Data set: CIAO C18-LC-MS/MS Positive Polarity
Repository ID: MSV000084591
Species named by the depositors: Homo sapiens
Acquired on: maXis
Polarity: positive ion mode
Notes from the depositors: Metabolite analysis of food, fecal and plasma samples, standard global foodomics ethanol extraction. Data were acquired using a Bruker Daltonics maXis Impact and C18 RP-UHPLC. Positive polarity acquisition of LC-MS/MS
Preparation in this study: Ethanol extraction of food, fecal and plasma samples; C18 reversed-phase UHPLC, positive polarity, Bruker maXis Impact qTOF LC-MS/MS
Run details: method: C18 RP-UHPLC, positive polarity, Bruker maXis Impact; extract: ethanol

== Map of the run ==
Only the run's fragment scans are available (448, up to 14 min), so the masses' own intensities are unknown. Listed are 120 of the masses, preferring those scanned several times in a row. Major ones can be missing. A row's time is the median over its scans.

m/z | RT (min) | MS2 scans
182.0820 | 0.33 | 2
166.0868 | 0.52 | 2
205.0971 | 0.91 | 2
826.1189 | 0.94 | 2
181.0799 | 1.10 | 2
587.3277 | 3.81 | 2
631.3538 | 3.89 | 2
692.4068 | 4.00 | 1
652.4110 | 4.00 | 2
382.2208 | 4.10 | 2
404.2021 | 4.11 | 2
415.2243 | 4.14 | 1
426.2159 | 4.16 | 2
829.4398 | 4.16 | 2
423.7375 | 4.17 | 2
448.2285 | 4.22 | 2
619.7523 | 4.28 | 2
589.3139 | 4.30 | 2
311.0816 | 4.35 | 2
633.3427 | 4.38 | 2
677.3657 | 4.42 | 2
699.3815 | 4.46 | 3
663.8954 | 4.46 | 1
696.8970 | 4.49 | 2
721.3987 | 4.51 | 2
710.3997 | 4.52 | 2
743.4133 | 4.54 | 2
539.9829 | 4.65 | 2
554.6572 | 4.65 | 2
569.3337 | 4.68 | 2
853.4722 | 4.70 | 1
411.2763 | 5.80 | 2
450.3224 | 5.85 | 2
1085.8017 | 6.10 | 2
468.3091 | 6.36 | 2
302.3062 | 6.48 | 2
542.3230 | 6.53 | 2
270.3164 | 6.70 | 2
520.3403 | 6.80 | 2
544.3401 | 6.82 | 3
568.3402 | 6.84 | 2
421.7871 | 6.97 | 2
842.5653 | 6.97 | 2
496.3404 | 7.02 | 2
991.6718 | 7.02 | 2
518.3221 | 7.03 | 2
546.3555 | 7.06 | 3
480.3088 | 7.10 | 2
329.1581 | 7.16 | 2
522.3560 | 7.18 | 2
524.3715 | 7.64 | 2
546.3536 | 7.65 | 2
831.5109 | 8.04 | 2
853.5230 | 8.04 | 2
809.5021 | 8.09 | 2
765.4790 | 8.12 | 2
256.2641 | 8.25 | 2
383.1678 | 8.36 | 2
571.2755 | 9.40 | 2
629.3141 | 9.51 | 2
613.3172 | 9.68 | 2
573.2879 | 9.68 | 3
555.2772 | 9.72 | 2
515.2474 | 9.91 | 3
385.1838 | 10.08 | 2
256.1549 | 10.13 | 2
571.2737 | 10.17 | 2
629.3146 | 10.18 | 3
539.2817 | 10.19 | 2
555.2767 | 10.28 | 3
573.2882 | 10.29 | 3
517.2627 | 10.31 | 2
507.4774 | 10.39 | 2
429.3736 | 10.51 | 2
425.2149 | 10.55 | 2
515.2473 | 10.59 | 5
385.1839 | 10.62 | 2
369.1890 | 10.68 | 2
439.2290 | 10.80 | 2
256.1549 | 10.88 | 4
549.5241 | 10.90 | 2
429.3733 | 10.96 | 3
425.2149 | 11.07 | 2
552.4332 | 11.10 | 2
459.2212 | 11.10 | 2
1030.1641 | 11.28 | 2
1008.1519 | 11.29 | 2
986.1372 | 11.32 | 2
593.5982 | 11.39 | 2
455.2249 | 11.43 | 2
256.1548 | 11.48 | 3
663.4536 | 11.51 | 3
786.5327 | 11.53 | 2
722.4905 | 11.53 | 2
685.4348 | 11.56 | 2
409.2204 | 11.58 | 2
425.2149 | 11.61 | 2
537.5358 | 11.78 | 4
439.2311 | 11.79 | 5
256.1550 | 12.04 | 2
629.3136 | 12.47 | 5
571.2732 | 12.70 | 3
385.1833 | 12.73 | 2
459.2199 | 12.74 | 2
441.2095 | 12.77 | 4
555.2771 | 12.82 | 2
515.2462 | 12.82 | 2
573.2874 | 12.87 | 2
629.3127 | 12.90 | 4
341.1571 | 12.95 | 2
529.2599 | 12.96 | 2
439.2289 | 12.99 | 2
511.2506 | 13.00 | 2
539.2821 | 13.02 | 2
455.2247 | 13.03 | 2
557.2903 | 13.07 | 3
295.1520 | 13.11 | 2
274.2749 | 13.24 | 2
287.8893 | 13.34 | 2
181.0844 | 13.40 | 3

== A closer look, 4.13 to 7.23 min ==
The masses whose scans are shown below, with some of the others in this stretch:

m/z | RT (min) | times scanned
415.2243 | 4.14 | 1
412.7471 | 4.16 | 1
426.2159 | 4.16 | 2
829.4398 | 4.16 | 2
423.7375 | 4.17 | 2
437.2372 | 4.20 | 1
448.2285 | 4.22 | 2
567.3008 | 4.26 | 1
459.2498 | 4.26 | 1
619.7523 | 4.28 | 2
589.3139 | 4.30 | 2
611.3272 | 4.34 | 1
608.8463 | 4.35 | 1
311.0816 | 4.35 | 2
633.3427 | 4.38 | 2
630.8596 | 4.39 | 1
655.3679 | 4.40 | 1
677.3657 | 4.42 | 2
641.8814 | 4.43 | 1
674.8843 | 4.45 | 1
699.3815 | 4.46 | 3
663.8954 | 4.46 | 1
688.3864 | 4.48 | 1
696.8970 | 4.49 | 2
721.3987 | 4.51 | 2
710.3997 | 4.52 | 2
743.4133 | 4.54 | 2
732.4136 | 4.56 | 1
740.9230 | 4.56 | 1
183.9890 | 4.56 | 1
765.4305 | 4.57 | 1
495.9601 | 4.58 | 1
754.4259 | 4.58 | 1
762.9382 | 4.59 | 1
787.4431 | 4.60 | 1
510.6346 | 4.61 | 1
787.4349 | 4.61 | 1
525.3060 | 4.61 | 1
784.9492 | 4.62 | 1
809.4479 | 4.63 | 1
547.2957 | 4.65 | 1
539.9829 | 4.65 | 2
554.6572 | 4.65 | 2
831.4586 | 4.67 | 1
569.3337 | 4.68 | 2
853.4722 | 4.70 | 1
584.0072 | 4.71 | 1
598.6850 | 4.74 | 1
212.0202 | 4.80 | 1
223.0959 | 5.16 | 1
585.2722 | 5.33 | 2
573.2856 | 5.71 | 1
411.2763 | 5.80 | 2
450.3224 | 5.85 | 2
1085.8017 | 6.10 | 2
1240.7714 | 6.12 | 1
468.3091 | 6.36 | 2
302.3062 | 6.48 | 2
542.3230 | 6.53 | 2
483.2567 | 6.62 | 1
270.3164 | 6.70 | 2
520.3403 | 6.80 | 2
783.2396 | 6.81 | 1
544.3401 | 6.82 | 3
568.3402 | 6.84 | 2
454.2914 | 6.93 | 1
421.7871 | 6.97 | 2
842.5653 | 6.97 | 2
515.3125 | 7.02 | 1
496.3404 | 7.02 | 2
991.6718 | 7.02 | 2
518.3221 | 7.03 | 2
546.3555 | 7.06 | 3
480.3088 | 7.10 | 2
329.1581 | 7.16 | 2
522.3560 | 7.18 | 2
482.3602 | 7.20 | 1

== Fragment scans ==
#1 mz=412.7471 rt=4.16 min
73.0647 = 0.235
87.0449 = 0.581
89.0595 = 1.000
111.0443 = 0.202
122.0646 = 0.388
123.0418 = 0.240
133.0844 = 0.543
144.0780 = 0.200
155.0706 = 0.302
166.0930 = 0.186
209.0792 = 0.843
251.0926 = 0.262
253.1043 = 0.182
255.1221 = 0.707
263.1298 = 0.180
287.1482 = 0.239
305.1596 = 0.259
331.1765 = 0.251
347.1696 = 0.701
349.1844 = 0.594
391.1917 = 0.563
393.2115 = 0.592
Fragments with one fitting formula: 89.0595 C4H9O2+, 87.0449 C4H7O2+. No formula scored well. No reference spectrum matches.

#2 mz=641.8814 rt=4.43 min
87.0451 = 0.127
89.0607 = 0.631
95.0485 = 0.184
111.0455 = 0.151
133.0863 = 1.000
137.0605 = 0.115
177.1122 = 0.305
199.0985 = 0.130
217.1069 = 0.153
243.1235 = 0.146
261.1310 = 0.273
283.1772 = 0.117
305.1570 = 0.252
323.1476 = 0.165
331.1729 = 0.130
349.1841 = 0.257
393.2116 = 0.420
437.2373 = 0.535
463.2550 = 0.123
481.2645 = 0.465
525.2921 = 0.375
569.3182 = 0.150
Fragments with one fitting formula: 111.0455 C6H7O2+, 89.0607 C4H9O2+, 87.0451 C4H7O2+. No formula scored well. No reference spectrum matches.

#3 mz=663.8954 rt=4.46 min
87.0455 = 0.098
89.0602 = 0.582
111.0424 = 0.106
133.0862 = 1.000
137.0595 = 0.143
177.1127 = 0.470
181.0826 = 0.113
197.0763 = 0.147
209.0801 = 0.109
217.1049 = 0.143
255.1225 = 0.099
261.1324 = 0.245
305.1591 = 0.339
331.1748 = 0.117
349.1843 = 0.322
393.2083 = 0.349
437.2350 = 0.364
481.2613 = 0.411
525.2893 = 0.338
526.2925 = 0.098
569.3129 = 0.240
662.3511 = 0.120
Fragments with one fitting formula: 89.0602 C4H9O2+, 87.0455 C4H7O2+. No formula scored well. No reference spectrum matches.

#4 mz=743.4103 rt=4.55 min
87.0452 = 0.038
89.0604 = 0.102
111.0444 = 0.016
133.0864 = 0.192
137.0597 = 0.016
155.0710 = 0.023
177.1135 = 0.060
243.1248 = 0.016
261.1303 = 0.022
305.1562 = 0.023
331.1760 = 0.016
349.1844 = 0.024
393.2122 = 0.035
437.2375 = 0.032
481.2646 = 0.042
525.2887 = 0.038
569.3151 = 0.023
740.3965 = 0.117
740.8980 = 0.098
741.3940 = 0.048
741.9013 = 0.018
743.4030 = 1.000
Fragments with one fitting formula: 89.0604 C4H9O2+, 87.0452 C4H7O2+. No formula scored well. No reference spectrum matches.

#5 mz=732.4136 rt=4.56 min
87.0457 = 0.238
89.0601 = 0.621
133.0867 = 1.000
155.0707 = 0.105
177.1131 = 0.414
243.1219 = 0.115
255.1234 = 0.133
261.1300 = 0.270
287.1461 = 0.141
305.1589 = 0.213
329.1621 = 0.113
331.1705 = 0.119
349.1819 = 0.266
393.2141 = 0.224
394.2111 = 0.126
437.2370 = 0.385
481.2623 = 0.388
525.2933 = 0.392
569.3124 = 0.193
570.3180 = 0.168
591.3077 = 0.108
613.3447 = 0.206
Fragments with one fitting formula: 89.0601 C4H9O2+. Candidate ion formulas, none certain: C43H58NO9+ 0.10. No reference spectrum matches.

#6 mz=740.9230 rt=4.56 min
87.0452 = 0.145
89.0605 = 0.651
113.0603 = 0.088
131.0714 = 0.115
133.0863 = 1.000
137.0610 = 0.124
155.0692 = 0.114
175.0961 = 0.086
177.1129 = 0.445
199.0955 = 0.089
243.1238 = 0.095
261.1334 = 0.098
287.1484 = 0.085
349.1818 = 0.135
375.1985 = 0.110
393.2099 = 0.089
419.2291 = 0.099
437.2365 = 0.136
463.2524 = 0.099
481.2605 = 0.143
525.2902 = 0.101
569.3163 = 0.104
Fragments with one fitting formula: 131.0714 C6H11O3+, 89.0605 C4H9O2+, 87.0452 C4H7O2+. No formula scored well. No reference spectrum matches.

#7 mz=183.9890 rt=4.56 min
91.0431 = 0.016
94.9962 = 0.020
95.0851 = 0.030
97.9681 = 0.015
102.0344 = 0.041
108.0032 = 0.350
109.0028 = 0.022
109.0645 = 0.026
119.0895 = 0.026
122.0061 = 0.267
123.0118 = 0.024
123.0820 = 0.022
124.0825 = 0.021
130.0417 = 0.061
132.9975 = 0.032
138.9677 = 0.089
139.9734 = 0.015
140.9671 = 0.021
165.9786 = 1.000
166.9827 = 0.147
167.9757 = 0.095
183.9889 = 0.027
Tentatively 2-hydroxysulfanyl-1,3-benzothiazole, OSc1nc2ccccc2s1 (C7H5NOS2, [M+H]+). Confidence 0.60.
Annotated peaks: 102.0344 = C7H4N+ (H2OS2 lost) | 108.0032 = C6H4S+• | 122.0061 = C6H4NS+ (CH2OS lost) | 165.9786 = C7H4NS2+ (H2O lost) | 183.9889 = C7H6NOS2+ (precursor)
Possible structures for C7H5NOS2 [M+H]+ (probability): 2-hydroxysulfanyl-1,3-benzothiazole, OSc1nc2ccccc2s1 (0.60) | other (0.40)

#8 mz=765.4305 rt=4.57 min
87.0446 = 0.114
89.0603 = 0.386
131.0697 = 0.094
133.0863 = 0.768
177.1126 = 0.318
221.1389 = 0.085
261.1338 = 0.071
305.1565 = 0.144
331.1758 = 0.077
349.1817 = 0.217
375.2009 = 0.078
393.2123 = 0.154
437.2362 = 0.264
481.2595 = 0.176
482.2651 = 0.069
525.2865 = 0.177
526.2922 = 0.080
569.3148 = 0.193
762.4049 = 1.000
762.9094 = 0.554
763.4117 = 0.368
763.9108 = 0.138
Fragments with one fitting formula: 89.0603 C4H9O2+, 87.0446 C4H7O2+. No formula scored well. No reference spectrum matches.

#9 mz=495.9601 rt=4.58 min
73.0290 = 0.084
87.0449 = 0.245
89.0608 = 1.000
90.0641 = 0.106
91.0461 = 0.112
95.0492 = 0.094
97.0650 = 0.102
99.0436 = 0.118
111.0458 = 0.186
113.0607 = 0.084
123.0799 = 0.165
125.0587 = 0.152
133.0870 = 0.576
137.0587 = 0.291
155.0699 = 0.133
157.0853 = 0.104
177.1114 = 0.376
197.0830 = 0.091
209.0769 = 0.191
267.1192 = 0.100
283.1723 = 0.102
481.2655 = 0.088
Fragments with one fitting formula: 133.0870 C6H13O3+, 113.0607 C6H9O2+, 89.0608 C4H9O2+, 87.0449 C4H7O2+, 73.0290 C3H5O2+. No formula scored well. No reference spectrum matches.

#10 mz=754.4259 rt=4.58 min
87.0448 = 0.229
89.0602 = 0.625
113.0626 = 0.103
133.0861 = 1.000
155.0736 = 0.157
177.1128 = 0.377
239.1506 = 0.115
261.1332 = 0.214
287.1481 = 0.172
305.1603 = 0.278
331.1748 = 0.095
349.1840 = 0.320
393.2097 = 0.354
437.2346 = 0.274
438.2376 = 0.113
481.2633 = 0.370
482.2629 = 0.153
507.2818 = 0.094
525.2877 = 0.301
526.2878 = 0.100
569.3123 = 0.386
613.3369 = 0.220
Fragments with one fitting formula: 89.0602 C4H9O2+, 87.0448 C4H7O2+. No formula scored well. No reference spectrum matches.

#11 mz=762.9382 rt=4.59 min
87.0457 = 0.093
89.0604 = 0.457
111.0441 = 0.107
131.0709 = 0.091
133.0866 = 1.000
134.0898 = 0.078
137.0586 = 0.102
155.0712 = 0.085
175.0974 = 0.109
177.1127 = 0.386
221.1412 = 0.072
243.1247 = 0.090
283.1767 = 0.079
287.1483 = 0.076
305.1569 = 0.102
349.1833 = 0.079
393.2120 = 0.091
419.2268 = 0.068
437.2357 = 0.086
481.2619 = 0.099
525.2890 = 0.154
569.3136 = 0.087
Fragments with one fitting formula: 155.0712 C8H11O3+, 89.0604 C4H9O2+. No formula scored well. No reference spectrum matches.

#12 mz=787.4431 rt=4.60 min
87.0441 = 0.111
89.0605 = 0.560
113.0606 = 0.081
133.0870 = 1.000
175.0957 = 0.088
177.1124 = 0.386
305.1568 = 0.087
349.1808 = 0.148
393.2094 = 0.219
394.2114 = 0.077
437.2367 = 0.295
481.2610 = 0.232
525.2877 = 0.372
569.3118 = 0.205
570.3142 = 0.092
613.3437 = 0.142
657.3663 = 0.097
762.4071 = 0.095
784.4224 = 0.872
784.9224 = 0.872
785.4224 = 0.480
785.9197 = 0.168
Fragments with one fitting formula: 133.0870 C6H13O3+, 113.0606 C6H9O2+, 89.0605 C4H9O2+, 87.0441 C4H7O2+. No formula scored well. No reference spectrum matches.

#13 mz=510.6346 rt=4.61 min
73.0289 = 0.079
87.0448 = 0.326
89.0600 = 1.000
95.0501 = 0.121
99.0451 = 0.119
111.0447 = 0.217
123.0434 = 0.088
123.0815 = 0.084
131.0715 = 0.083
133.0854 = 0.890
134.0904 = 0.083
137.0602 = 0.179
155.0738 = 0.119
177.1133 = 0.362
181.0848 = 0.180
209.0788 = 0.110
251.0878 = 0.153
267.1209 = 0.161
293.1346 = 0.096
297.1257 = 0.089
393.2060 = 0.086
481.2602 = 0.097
Fragments with one fitting formula: 131.0715 C6H11O3+, 99.0451 C5H7O2+, 95.0501 C6H7O+, 89.0600 C4H9O2+, 87.0448 C4H7O2+, 73.0289 C3H5O2+. No formula scored well. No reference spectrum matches.

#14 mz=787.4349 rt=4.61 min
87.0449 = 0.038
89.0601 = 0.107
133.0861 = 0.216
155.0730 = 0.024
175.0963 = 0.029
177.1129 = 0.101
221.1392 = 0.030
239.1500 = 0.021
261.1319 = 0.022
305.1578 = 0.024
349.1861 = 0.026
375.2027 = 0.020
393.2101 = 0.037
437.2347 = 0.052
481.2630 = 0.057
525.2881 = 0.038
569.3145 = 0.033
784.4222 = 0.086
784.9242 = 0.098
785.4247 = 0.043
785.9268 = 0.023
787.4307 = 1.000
Fragments with one fitting formula: 89.0601 C4H9O2+, 87.0449 C4H7O2+. No formula scored well. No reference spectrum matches.

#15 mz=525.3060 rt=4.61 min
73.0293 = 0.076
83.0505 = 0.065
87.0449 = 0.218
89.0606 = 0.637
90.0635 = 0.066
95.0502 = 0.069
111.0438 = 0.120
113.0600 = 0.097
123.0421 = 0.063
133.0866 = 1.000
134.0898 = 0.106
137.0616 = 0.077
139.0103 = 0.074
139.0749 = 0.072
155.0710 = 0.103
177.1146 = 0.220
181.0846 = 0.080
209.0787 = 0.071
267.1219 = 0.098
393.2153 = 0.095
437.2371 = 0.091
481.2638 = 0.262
Fragments with one fitting formula: 95.0502 C6H7O+, 89.0606 C4H9O2+, 87.0449 C4H7O2+, 83.0505 C5H7O+, 73.0293 C3H5O2+. No formula scored well. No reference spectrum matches.

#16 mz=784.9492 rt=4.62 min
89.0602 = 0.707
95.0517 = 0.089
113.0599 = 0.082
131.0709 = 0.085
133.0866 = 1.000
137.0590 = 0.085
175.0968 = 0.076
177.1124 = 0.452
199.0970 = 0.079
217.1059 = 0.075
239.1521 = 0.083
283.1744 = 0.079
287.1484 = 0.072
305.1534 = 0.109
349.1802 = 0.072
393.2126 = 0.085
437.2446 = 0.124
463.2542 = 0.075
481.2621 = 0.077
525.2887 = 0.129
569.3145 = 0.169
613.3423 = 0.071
Fragments with one fitting formula: 89.0602 C4H9O2+. No formula scored well. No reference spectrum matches.

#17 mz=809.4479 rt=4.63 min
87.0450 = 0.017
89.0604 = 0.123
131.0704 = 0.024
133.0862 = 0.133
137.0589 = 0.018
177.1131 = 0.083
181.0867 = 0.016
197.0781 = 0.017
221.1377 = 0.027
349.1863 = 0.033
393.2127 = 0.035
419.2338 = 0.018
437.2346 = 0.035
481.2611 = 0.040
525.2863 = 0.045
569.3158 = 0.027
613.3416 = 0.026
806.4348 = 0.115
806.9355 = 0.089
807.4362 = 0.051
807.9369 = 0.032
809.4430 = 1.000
Fragments with one fitting formula: 89.0604 C4H9O2+, 87.0450 C4H7O2+. No formula scored well. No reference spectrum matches.

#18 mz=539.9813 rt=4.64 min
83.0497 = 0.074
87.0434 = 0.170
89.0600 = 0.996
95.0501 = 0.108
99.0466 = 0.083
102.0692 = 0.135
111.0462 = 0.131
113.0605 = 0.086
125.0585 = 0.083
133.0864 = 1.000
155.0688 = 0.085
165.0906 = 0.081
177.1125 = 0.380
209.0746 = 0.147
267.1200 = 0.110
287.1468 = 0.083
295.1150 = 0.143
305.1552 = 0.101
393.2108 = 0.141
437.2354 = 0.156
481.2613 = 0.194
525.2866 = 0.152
Fragments with one fitting formula: 113.0605 C6H9O2+, 95.0501 C6H7O+, 89.0600 C4H9O2+, 87.0434 C4H7O2+. No formula scored well. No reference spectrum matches.

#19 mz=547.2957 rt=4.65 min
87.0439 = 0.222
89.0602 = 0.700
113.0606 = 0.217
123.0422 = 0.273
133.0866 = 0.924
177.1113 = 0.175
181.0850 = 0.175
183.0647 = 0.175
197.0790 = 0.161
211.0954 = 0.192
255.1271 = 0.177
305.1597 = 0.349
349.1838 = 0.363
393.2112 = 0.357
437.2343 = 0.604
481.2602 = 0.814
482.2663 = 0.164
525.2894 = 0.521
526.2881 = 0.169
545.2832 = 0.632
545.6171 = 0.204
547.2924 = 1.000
Fragments with one fitting formula: 113.0606 C6H9O2+, 89.0602 C4H9O2+, 87.0439 C4H7O2+. No formula scored well. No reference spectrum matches.

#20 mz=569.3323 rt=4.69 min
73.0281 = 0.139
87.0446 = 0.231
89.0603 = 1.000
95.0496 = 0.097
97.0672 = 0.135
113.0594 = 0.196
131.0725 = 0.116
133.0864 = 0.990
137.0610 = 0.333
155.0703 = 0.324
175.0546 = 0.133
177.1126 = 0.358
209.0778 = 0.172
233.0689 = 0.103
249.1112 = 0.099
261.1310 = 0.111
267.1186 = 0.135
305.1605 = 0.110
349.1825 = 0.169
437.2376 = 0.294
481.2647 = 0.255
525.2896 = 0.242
Best ion formula, uncertain: C30H49O10+. A better scan would help confirm this. Confidence 0.78.
Annotated peaks: 73.0281 = C3H5O2+ | 87.0446 = C4H7O2+ | 89.0603 = C4H9O2+ | 95.0496 = C6H7O+ | 113.0594 = C6H9O2+ | 133.0864 = C6H13O3+ | 155.0703 = C8H11O3+ | 177.1126 = C8H17O4+ | 267.1186 = C21H15+ | 305.1605 = C14H25O7+ | 437.2376 = C20H37O10+

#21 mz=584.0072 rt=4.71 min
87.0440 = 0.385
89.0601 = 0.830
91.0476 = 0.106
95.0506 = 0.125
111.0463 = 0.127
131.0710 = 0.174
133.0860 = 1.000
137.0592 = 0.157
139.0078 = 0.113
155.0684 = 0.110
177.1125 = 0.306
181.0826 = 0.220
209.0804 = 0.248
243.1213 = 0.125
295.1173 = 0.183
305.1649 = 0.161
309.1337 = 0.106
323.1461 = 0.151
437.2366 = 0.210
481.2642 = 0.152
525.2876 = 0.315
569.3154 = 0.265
Fragments with one fitting formula: 95.0506 C6H7O+, 89.0601 C4H9O2+, 87.0440 C4H7O2+. No formula scored well. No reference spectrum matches.

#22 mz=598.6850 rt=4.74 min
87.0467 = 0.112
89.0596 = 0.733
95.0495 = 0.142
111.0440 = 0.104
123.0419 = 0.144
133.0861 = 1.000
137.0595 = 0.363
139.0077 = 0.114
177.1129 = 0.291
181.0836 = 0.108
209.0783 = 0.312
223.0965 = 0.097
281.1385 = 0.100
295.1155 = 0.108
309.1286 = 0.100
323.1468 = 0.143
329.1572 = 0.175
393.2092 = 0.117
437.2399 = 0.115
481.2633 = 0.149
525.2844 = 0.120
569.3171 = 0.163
Fragments with one fitting formula: 89.0596 C4H9O2+. No formula scored well. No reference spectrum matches.

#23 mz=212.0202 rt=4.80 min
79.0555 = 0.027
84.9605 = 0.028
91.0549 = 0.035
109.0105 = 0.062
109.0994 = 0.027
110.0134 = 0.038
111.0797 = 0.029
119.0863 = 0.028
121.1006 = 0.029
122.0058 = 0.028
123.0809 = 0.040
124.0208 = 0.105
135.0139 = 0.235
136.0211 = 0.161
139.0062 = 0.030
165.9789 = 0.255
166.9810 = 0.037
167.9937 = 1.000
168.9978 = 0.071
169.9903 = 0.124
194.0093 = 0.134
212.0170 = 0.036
[M+H]+ of C9H9NOS2, probably 2-(1,3-benzothiazol-2-ylsulfanyl)ethanol, OCCSc1nc2ccccc2s1. Confidence 0.72.
Annotated peaks: 109.0105 = C6H5S+ | 135.0139 = C7H5NS+• | 165.9789 = C7H4NS2+ (C2H6O lost) | 167.9937 = C7H6NS2+ (C2H4O lost) | 194.0093 = C9H8NS2+ (H2O lost)
Possible structures for C9H9NOS2 [M+H]+ (probability): 2-(1,3-benzothiazol-2-ylsulfanyl)ethanol, OCCSc1nc2ccccc2s1 (0.72) | 1-(1,3-benzothiazol-2-ylsulfanyl)ethanol, CC(O)Sc1nc2ccccc2s1 (0.03) | 2-(2,1-benzothiazol-3-ylsulfanyl)ethanol, OCCSc1snc2ccccc12 (0.03) | other (0.22)

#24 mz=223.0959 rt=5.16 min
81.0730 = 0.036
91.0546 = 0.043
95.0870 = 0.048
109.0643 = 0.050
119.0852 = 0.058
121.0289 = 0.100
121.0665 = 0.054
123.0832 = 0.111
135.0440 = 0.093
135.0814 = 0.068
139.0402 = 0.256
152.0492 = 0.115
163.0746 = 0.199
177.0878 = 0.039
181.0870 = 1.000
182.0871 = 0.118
Ion formula C12H15O4+; adduct and structure open. Confidence 1.00.
Annotated peaks: 91.0546 = C7H7+ | 95.0870 = C7H11+ | 109.0643 = C7H9O+ | 119.0852 = C9H11+ | 121.0289 = C7H5O2+ | 135.0440 = C8H7O2+ (C4H8O2 lost) | 135.0814 = C9H11O+ (C3H4O3 lost) | 139.0402 = C7H7O3+ (C5H8O lost)

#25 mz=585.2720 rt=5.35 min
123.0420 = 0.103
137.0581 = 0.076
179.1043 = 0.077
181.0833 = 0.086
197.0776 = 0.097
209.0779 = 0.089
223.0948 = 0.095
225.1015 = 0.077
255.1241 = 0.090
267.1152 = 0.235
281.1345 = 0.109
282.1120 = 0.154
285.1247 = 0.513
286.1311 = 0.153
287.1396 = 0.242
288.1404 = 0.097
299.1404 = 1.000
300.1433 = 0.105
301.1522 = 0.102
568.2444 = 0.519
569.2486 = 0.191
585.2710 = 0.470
Best ion formula, uncertain: C33H37N4O6+. Confidence 0.69.
Annotated peaks: 179.1043 = C6H15N2O4+ | 223.0948 = C7H15N2O6+ | 267.1152 = C16H15N2O2+ | 281.1345 = C22H17+ | 285.1247 = C16H17N2O3+ | 286.1311 = C13H20NO6+ | 287.1396 = C16H19N2O3+ | 299.1404 = C17H19N2O3+ | 301.1522 = C12H21N4O5+ | 568.2444 = C33H34N3O6+ (NH3 lost) | 585.2710 = C33H37N4O6+ (precursor)
Possible structures for C33H36N4O6 [M+H]+ (probability): C=CC1=C(C)C(=O)NC1=Cc1[nH]c(Cc2[nH]c(C=C3N=C4OCCC4=C3C)c(C)c2CCC(=O)O)c(CCC(=O)O)c1C (0.14) | C=C=c1c(C)c(O)[nH]c1=Cc1[nH]c(Cc2[nH]c(C=c3[nH]c(O)c(C)c3=C=C)c(C)c2CCC(=O)O)c(CCC(=O)O)c1C (0.13) | Lumirubin, C=CC1=C(C)C(=Cc2[nH]c(CC3=C(CCC(=O)O)C4(C)CC=C5C(=CC4=N3)NC(=O)C5C)c(CCC(=O)O)c2C)NC1=O (0.11) | CC=C1C(=Cc2[nH]c(C=c3[nH]c4c(c3CCC(=O)O)CCC3=C(CC)C(=O)N=C3C=4)c(CCC(=O)O)c2C)NC(=O)C1C (0.04) | other (0.58)

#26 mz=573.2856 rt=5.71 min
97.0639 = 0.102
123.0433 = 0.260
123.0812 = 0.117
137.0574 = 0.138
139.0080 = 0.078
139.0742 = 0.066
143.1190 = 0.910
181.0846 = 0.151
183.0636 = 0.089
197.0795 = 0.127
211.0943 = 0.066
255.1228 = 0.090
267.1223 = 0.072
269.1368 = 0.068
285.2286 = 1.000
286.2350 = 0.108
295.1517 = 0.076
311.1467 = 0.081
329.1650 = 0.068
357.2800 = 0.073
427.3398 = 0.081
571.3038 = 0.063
Fragments with one fitting formula: 143.1190 C7H15N2O+. No formula scored well. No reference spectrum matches.

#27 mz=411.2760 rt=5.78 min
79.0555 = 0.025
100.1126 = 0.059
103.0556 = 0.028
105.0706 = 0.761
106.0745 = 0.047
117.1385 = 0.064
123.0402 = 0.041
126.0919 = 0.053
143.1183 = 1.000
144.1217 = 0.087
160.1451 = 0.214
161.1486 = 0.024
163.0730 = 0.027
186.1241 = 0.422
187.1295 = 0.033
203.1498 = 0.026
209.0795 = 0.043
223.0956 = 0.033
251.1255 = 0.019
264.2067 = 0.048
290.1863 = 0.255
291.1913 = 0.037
[M+H]+ of C24H34N4O2, probably CC(NC(=O)NCCCCCCNC(=O)NC(C)c1ccccc1)c1ccccc1. Confidence 0.78.
Annotated peaks: 100.1126 = C6H14N+ | 105.0706 = C8H9+ | 117.1385 = C6H17N2+ | 126.0919 = C7H12NO+ | 143.1183 = C7H15N2O+ | 160.1451 = C7H18N3O+ | 186.1241 = C8H16N3O2+ | 264.2067 = C15H26N3O+ | 290.1863 = C16H24N3O2+
Possible structures for C24H34N4O2 [M+H]+ (probability): CC(NC(=O)NCCCCCCNC(=O)NC(C)c1ccccc1)c1ccccc1 (0.78) | other (0.22)

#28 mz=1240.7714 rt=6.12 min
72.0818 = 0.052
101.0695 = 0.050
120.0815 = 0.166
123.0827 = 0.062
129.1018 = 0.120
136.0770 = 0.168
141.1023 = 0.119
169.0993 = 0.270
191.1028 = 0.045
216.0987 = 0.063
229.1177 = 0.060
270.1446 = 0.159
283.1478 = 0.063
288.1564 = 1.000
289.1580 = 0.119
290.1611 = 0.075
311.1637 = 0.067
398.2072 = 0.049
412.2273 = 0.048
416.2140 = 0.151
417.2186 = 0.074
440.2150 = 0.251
Fragments with one fitting formula: 136.0770 C8H10NO+, 120.0815 C8H10N+, 72.0818 C4H10N+. No formula scored well. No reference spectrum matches.

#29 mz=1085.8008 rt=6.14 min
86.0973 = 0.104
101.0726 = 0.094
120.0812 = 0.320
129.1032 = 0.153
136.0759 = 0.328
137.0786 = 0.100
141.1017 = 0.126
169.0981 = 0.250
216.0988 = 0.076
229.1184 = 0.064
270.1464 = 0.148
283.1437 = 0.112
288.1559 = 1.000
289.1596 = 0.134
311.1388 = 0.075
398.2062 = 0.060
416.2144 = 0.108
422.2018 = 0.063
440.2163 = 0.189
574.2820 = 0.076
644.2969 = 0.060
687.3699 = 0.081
Fragments with one fitting formula: 129.1032 C6H13N2O+, 120.0812 C8H10N+, 86.0973 C5H12N+. No formula scored well. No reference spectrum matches.

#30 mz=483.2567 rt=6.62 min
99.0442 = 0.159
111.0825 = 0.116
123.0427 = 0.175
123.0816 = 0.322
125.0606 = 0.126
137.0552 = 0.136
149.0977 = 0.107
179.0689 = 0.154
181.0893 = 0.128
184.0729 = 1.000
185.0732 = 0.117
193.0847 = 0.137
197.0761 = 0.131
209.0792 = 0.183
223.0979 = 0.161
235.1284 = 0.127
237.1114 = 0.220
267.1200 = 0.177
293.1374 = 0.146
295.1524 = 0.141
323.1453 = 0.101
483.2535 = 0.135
Fragments with one fitting formula: 149.0977 C10H13O+, 125.0606 C7H9O2+. No formula scored well. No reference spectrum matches.

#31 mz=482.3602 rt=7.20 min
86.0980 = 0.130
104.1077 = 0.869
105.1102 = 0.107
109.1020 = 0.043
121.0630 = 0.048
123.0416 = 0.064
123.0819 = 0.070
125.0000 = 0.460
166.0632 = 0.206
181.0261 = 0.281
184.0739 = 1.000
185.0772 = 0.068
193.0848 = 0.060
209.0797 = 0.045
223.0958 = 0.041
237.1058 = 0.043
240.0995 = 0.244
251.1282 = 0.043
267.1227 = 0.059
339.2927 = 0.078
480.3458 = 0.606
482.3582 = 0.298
Probably LPC O-16:0, C24H52NO6P, as [M+H]+. Confidence 0.73.
Annotated peaks: 104.1077 = C5H14NO+ | 109.1020 = C8H13+ | 125.0000 = C2H6O4P+ | 166.0632 = C5H13NO3P+ | 181.0261 = C5H10O5P+ | 184.0739 = C5H15NO4P+ | 240.0995 = C8H19NO5P+ | 339.2927 = C21H39O3+ | 482.3582 = C24H53NO6P+ (precursor)

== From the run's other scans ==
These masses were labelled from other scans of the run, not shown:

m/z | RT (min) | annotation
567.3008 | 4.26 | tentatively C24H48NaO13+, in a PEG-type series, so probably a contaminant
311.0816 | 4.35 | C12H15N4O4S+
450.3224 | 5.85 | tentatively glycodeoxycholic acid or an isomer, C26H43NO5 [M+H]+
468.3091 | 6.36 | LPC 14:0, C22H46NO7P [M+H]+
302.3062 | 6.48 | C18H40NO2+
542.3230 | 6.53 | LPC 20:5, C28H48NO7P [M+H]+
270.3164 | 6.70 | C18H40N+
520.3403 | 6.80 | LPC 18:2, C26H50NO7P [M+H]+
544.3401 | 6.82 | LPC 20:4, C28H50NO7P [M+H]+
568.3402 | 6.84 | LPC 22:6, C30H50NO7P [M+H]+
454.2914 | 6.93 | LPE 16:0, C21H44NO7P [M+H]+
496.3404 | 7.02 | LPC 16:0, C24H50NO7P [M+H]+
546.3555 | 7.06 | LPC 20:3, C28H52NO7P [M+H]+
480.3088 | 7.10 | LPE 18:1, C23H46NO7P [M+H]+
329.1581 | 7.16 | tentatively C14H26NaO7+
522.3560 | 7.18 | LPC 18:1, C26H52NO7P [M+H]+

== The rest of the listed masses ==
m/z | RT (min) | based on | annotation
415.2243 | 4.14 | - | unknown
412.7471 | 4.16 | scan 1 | unknown
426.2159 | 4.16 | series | probably a PEG-type polymer or detergent, in a series 44.026 Da apart in neutral mass
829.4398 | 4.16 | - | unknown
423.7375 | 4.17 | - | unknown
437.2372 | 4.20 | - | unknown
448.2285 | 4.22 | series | probably a PEG-type polymer or detergent, in a series 44.026 Da apart in neutral mass
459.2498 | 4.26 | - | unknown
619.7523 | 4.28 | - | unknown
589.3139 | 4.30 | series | probably a PEG-type polymer or detergent, in a series 44.026 Da apart in neutral mass
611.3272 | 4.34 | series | probably a PEG-type polymer or detergent, in a series 44.026 Da apart in neutral mass
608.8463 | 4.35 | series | probably a PEG-type polymer or detergent, in a series 44.026 Da apart in neutral mass
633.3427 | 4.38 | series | probably a PEG-type polymer or detergent, in a series 44.026 Da apart in neutral mass
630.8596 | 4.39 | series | probably a PEG-type polymer or detergent, in a series 44.026 Da apart in neutral mass
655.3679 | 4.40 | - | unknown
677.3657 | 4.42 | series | probably a PEG-type polymer or detergent, in a series 44.026 Da apart in neutral mass
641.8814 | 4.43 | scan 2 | unknown
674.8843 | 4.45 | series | probably a PEG-type polymer or detergent, in a series 44.026 Da apart in neutral mass
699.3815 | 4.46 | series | probably a PEG-type polymer or detergent, in a series 44.026 Da apart in neutral mass
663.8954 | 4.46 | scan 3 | unknown
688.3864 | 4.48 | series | probably a PEG-type polymer or detergent, in a series 44.026 Da apart in neutral mass
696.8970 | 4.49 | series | probably a PEG-type polymer or detergent, in a series 44.026 Da apart in neutral mass
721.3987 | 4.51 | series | probably a PEG-type polymer or detergent, in a series 44.026 Da apart in neutral mass
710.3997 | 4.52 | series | probably a PEG-type polymer or detergent, in a series 44.026 Da apart in neutral mass
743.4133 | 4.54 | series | probably a PEG-type polymer or detergent, in a series 44.026 Da apart in neutral mass
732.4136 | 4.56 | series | probably a PEG-type polymer or detergent, in a series 44.026 Da apart in neutral mass
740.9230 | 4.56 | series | probably a PEG-type polymer or detergent, in a series 44.026 Da apart in neutral mass
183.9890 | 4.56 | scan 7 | tentatively 2-hydroxysulfanyl-1,3-benzothiazole, C7H5NOS2 [M+H]+, usually a lab contaminant
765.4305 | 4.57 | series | probably a PEG-type polymer or detergent, in a series 44.026 Da apart in neutral mass
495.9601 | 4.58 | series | probably a PEG-type polymer or detergent, in a series 44.026 Da apart in neutral mass
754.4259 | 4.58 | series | probably a PEG-type polymer or detergent, in a series 44.026 Da apart in neutral mass
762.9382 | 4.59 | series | probably a PEG-type polymer or detergent, in a series 44.026 Da apart in neutral mass
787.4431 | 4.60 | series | probably a PEG-type polymer or detergent, in a series 44.026 Da apart in neutral mass
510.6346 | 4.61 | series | probably a PEG-type polymer or detergent, in a series 44.026 Da apart in neutral mass
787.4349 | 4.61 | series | probably a PEG-type polymer or detergent, in a series 44.026 Da apart in neutral mass
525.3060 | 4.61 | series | probably a PEG-type polymer or detergent, in a series 44.026 Da apart in neutral mass
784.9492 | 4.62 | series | probably a PEG-type polymer or detergent, in a series 44.026 Da apart in neutral mass
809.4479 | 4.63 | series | probably a PEG-type polymer or detergent, in a series 44.026 Da apart in neutral mass
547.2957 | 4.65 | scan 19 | unknown
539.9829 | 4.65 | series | probably a PEG-type polymer or detergent, in a series 44.026 Da apart in neutral mass
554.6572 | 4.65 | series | probably a PEG-type polymer or detergent, in a series 44.026 Da apart in neutral mass
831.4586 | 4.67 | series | probably a PEG-type polymer or detergent, in a series 44.026 Da apart in neutral mass
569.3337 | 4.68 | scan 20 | tentatively C30H49O10+, in a PEG-type series, so probably a contaminant
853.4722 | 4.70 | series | probably a PEG-type polymer or detergent, in a series 44.026 Da apart in neutral mass
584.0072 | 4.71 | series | probably a PEG-type polymer or detergent, in a series 44.026 Da apart in neutral mass
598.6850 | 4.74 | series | probably a PEG-type polymer or detergent, in a series 44.026 Da apart in neutral mass
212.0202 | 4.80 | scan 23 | likely 2-(1,3-benzothiazol-2-ylsulfanyl)ethanol, C9H9NOS2 [M+H]+, usually a lab contaminant
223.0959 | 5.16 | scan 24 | C12H15O4+
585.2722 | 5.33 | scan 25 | tentatively C33H37N4O6+
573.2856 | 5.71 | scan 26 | unknown
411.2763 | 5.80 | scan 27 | likely CC(NC(=O)NCCCCCCNC(=O)NC(C)c1ccccc1)c1ccccc1, C24H34N4O2 [M+H]+
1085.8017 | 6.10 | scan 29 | unknown
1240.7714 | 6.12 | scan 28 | unknown
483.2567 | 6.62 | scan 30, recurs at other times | unknown (perhaps background, or a peak's tail)
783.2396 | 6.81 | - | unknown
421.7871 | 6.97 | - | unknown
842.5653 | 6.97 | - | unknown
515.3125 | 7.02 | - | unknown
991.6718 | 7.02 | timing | probably [2M+H]+ of the molecule that gives 496.3404 (LPC 16:0)
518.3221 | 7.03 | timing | probably [M+Na]+ of the molecule that gives 496.3404 (LPC 16:0)
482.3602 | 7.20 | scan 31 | likely LPC O-16:0, C24H52NO6P [M+H]+

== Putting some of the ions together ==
- At 7.02 min, 3 masses probably come from one molecule, LPC 16:0 (C24H50NO7P): 496.3404 [M+H]+, 518.3221 [M+Na]+ and 991.6718 [2M+H]+.